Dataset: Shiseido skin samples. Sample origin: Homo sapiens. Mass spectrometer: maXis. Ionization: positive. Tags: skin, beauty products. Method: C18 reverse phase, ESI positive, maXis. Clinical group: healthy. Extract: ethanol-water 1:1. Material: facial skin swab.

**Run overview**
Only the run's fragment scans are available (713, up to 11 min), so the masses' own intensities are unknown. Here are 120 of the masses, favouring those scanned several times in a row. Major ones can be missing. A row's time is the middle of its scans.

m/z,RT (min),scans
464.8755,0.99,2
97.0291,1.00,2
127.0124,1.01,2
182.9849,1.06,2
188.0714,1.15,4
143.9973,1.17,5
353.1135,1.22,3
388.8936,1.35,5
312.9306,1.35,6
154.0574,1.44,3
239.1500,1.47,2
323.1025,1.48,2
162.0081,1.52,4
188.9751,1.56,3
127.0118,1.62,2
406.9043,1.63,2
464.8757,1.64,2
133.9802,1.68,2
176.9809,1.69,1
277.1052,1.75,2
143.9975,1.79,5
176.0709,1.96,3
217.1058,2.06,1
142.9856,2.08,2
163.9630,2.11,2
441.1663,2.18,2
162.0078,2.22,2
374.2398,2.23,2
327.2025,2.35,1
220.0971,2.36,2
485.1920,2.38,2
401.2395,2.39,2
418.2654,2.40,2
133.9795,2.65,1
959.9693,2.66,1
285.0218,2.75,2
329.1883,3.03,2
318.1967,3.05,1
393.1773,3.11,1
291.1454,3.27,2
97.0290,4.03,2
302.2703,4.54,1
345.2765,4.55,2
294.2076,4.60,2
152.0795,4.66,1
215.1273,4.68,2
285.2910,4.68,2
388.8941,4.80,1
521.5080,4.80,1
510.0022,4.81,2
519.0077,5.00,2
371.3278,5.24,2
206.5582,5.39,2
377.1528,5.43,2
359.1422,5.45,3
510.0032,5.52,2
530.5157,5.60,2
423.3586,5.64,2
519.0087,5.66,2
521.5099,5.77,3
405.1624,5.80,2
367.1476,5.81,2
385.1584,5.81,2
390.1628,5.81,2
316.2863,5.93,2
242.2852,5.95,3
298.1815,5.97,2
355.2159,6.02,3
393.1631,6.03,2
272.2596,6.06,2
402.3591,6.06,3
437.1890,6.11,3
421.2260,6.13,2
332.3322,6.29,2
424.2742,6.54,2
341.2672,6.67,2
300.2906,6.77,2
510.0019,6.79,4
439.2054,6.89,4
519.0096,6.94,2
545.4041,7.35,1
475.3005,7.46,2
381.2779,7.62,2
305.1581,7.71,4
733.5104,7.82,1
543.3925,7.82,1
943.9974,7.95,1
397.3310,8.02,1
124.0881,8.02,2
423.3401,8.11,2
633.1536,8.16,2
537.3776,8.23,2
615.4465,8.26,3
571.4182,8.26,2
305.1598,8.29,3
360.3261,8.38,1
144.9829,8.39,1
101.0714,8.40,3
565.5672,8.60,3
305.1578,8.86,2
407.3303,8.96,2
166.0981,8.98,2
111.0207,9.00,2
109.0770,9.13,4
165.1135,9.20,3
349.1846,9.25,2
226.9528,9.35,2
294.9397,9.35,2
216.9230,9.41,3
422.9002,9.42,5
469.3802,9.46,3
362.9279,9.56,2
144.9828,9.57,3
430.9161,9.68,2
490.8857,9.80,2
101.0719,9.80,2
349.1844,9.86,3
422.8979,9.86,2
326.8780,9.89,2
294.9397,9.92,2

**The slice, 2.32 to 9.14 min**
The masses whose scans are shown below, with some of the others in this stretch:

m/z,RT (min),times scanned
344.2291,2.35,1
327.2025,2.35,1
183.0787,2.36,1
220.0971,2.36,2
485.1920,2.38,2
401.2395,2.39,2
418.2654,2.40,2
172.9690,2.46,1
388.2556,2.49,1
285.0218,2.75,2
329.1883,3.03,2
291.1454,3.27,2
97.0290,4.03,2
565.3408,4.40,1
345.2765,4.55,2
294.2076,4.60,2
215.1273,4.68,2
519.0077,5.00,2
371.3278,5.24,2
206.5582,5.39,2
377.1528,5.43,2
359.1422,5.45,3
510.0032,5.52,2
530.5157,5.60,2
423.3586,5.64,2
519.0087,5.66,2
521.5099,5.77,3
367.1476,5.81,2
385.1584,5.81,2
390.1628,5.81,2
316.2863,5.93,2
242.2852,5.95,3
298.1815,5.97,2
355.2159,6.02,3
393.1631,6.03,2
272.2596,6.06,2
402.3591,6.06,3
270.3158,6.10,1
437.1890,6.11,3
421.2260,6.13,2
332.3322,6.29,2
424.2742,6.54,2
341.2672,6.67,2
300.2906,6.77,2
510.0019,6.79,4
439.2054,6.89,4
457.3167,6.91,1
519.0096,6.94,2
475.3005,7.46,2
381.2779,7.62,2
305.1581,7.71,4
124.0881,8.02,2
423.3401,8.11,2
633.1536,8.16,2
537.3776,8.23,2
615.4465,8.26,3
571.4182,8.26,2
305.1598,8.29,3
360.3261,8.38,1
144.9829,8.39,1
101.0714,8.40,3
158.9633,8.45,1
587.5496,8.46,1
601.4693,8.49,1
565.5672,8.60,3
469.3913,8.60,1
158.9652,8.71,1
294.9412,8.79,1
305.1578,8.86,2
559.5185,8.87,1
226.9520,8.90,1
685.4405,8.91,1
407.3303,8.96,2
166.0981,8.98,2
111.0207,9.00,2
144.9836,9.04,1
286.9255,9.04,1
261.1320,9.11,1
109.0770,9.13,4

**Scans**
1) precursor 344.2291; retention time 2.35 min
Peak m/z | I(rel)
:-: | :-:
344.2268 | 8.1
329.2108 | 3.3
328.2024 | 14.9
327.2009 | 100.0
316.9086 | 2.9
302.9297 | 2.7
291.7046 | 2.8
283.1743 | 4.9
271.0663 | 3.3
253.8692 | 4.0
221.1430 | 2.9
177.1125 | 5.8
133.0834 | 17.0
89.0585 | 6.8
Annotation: [M+NH4]+ of C14H30O8; a weak lead is heptaethylene glycol, OCCOCCOCCOCCOCCOCCOCCO or something close to it. This ion alone may not settle the call.
Annotated peaks:
344.2268 C14H34NO8+ (precursor)
327.2009 C14H31O8+
283.1743 C12H27O7+
177.1125 C8H17O4+
89.0585 C4H9O2+

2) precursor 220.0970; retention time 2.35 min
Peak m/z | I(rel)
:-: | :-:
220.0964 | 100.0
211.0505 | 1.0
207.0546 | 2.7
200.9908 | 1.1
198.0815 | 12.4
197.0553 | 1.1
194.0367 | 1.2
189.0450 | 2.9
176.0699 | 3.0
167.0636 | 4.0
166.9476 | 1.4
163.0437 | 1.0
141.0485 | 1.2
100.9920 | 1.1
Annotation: Ion formula probably C12H14NO3+. This scan alone may not settle the call.

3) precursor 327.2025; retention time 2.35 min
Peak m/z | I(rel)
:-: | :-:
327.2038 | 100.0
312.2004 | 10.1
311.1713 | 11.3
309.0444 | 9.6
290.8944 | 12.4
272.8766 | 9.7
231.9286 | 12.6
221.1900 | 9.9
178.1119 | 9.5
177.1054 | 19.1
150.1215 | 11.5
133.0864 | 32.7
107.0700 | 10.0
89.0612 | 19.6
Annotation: Comes out with scan 1, and the two masses fit one molecule, C14H30O8, as [M+NH4]+ there and [M+H]+ here. [M+H]+ of C14H30O8; best candidate, uncertain: heptaethylene glycol, OCCOCCOCCOCCOCCOCCOCCO.

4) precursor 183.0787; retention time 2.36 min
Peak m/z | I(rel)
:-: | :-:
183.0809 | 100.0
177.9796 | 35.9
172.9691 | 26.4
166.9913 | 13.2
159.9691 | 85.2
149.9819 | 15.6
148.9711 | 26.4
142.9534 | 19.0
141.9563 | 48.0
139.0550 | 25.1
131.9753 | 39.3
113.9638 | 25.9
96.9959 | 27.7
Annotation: Likely inorganic or metal-containing ion. This scan alone may not settle the call.

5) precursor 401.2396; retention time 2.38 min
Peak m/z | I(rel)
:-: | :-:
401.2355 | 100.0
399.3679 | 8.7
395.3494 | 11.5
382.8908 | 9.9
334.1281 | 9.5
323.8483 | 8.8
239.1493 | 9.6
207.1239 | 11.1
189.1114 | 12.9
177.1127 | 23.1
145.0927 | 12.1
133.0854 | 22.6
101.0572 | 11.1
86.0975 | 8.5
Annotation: Unknown.

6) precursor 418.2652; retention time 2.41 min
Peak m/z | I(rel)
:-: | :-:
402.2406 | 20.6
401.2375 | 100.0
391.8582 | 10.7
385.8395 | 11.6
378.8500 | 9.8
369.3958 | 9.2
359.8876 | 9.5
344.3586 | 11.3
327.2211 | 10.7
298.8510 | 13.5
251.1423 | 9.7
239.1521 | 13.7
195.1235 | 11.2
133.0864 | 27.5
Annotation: Ion C17H40NO10+, likely [M+NH4]+ of C17H36O10; structure open. This scan alone may not settle the call.
Annotated peaks:
401.2375 C17H37O10+
195.1235 C8H19O5+
133.0864 C6H13O3+

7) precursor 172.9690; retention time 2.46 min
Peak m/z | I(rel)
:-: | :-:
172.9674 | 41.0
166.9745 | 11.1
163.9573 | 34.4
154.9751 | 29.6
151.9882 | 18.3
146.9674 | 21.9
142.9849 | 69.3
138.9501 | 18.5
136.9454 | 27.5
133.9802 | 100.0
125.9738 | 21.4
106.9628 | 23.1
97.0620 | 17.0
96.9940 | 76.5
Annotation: Likely inorganic or metal-containing ion. This scan alone may not settle the call.

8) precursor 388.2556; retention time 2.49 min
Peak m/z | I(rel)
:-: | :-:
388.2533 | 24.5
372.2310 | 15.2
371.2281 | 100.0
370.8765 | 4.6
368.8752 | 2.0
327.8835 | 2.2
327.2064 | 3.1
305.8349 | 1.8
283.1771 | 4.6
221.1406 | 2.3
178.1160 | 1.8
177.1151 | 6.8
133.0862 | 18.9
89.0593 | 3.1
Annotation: Ion formula probably C16H38NO9+. This ion alone may not settle the call.
Annotated peaks:
388.2533 C16H38NO9+ (precursor)
371.2281 C16H35O9+
283.1771 C12H27O7+
133.0862 C6H13O3+

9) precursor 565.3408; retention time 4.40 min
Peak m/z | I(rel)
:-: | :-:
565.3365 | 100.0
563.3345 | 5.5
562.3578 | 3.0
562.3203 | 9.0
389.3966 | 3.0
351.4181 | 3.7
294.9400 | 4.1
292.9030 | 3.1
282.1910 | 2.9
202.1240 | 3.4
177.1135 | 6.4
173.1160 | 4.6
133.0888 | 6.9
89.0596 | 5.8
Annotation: Not annotated.

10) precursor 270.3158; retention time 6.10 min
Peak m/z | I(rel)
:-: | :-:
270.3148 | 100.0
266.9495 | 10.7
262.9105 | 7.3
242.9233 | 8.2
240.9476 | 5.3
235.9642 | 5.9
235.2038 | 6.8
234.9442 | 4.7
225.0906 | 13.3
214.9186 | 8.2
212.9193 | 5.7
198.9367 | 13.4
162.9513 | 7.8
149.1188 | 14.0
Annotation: Ion formula probably C18H40N+.

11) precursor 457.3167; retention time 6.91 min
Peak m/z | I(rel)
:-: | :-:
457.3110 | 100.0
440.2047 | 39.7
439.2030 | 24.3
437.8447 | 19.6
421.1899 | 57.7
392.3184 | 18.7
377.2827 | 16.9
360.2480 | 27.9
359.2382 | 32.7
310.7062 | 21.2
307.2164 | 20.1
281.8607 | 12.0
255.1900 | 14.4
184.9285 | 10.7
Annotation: Ion formula C23H46NaO7+; adduct and structure open. This ion alone may not settle the call. Some main peaks are unassigned, so the spectrum may be mixed.

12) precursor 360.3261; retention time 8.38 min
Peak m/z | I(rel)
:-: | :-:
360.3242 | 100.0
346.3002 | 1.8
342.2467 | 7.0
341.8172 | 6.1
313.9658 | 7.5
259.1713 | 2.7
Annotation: Ion formula probably C22H43NNaO+. This ion alone may not settle the call.

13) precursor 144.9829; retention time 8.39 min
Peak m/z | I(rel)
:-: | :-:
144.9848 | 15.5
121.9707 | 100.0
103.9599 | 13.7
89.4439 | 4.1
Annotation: Ion formula C5H2N2NaS+; adduct and structure open. This scan alone may not settle the call. Some main peaks are unassigned, so the spectrum may be mixed.

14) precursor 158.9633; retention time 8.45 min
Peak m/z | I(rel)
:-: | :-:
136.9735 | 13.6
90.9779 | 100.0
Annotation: Likely salt cluster ion. This scan alone may not settle the call.

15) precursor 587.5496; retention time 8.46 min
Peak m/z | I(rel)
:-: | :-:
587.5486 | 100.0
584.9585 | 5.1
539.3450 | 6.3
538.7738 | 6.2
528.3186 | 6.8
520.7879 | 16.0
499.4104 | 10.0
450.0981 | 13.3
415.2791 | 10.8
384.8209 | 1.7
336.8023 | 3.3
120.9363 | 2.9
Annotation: Ion formula C36H72N2NaO2+; adduct and structure open. This ion alone may not settle the call.

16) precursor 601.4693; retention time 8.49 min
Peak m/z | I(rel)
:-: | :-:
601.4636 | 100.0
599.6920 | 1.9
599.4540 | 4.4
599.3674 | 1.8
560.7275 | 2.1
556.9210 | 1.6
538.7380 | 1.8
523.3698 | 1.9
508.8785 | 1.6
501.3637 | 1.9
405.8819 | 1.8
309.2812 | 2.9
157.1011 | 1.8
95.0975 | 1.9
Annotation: Ion formula probably C32H66NaO8+. This ion alone may not settle the call.

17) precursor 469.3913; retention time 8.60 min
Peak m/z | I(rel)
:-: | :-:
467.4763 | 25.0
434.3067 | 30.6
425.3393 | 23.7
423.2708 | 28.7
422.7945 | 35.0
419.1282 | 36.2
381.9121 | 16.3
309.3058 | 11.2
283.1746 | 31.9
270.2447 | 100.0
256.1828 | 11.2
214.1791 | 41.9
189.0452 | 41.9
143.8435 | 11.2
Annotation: Ion formula probably C26H54NaO5+. This ion alone may not settle the call. Some main peaks are unassigned, so the spectrum may be mixed.

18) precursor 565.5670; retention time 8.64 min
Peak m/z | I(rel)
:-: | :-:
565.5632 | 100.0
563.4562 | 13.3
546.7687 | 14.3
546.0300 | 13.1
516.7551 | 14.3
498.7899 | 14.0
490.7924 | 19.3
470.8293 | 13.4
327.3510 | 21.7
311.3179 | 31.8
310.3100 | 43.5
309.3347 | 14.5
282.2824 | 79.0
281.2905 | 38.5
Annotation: Ion formula C36H73N2O2+; adduct and structure open. This scan alone may not settle the call.

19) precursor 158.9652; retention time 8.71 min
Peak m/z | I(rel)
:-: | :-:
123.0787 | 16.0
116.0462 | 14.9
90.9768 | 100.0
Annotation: Likely salt cluster ion. This scan alone may not settle the call.

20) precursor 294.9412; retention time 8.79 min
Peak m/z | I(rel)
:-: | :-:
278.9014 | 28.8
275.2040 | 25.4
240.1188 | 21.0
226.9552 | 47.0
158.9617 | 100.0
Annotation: Likely salt cluster ion. This scan alone may not settle the call.

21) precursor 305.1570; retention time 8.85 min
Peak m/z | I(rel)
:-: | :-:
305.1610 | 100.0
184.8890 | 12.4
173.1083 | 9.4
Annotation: Ion formula C12H26NaO7+; adduct and structure open. This ion alone may not settle the call.

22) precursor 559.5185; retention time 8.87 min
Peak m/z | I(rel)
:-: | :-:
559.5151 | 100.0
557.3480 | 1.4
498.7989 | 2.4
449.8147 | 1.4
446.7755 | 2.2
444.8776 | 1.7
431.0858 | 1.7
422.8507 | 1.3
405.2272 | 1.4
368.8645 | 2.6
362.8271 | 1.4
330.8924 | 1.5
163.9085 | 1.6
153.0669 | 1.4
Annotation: Ion formula probably C34H68N2NaO2+. This ion alone may not settle the call.

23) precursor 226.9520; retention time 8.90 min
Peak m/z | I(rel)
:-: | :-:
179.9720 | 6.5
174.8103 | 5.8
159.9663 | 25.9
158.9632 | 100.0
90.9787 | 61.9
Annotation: Likely salt cluster ion. This scan alone may not settle the call.

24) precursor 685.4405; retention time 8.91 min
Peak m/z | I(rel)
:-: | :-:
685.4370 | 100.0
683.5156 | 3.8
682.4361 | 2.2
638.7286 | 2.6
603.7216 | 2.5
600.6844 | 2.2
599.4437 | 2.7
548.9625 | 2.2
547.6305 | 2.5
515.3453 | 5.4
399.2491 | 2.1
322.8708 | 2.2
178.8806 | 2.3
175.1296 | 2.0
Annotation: Ion formula probably C42H63NaO4P+. This ion alone may not settle the call.

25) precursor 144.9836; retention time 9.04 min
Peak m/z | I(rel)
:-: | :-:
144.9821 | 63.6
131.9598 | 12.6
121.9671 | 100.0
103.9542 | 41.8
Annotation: Ion formula probably C5H2N2NaS+. This scan alone may not settle the call. Some main peaks are unassigned, so the spectrum may be mixed.

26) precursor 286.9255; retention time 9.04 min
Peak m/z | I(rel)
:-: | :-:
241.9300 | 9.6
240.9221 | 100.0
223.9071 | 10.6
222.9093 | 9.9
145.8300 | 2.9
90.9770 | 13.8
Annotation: Likely inorganic or metal-containing ion. This scan alone may not settle the call.

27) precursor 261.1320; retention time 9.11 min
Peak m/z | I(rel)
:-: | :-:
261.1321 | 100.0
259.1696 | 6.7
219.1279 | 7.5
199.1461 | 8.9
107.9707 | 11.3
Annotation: Ion formula C10H22NaO6+; adduct and structure open. This ion alone may not settle the call.

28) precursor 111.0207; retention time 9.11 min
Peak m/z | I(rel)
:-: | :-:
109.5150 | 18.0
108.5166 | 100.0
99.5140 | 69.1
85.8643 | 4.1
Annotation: Ion formula probably C2H8O3P+. This scan alone may not settle the call. Some main peaks are unassigned, so the spectrum may be mixed.

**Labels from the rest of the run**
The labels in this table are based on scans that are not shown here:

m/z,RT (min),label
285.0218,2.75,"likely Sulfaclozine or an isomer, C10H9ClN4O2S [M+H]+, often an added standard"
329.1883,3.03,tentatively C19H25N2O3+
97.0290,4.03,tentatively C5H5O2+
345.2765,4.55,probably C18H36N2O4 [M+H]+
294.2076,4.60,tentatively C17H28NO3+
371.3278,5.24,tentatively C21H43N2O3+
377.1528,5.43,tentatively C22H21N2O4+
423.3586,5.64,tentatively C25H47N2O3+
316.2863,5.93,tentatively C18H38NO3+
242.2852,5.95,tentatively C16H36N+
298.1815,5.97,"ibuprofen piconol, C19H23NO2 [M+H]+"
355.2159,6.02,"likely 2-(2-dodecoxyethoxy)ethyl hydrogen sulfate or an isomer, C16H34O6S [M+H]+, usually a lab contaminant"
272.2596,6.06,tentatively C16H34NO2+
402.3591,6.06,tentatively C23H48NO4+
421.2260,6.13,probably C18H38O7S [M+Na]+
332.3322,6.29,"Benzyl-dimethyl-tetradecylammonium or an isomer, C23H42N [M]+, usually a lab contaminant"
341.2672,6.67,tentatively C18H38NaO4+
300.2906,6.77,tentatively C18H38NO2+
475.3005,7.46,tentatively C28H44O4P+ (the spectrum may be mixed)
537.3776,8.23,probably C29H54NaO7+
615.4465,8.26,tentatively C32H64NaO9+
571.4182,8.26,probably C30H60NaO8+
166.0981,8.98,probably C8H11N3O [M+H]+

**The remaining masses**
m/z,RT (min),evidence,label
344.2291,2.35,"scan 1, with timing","probably [M+NH4]+ of the molecule that gives 327.2025 (tentatively heptaethylene glycol), usually a lab contaminant"
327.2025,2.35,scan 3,"tentatively heptaethylene glycol, C14H30O8 [M+H]+, usually a lab contaminant"
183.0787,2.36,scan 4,probably an inorganic or metal-containing ion
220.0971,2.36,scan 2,tentatively C12H14NO3+
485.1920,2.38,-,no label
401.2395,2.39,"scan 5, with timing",probably [M+H]+ of the molecule that gives 418.2654 (C17H36O10)
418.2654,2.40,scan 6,probably C17H36O10 [M+NH4]+
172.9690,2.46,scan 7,probably an inorganic or metal-containing ion
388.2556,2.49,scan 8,tentatively C16H38NO9+
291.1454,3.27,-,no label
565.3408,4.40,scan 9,no label
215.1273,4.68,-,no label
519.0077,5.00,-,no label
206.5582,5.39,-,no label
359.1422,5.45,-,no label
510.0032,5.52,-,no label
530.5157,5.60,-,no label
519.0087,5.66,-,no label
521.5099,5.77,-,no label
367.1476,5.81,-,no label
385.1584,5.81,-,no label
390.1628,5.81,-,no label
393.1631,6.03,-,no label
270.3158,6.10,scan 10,tentatively C18H40N+
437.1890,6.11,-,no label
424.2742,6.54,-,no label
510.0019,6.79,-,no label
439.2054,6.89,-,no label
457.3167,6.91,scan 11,probably C23H46NaO7+ (the spectrum may be mixed)
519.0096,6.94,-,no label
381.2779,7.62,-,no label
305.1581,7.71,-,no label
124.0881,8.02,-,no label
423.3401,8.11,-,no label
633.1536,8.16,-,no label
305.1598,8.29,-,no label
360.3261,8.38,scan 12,tentatively C22H43NNaO+
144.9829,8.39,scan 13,probably C5H2N2NaS+ (the spectrum may be mixed)
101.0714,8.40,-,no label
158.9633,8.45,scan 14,probably a salt cluster ion
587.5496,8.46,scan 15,probably C36H72N2NaO2+
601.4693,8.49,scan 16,tentatively C32H66NaO8+
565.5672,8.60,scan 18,probably C36H73N2O2+
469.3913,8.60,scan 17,tentatively C26H54NaO5+ (the spectrum may be mixed)
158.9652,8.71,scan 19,probably a salt cluster ion
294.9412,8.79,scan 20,probably a salt cluster ion
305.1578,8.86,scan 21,probably C12H26NaO7+
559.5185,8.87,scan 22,tentatively C34H68N2NaO2+
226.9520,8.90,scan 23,probably a salt cluster ion
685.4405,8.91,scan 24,tentatively C42H63NaO4P+
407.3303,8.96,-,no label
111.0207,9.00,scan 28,tentatively C2H8O3P+ (the spectrum may be mixed)
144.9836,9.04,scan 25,tentatively C5H2N2NaS+ (the spectrum may be mixed)
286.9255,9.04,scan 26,probably an inorganic or metal-containing ion
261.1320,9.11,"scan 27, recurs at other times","probably C10H22NaO6+ (perhaps background, or a peak's tail)"
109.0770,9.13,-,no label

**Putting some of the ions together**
- At 2.35 min, 2 masses probably come from one molecule, tentatively heptaethylene glycol (C14H30O8), usually a lab contaminant: 327.2025 [M+H]+ and 344.2291 [M+NH4]+.
- At 2.40 min, 2 masses probably come from one molecule, C17H36O10: 418.2654 [M+NH4]+ and 401.2395 [M+H]+.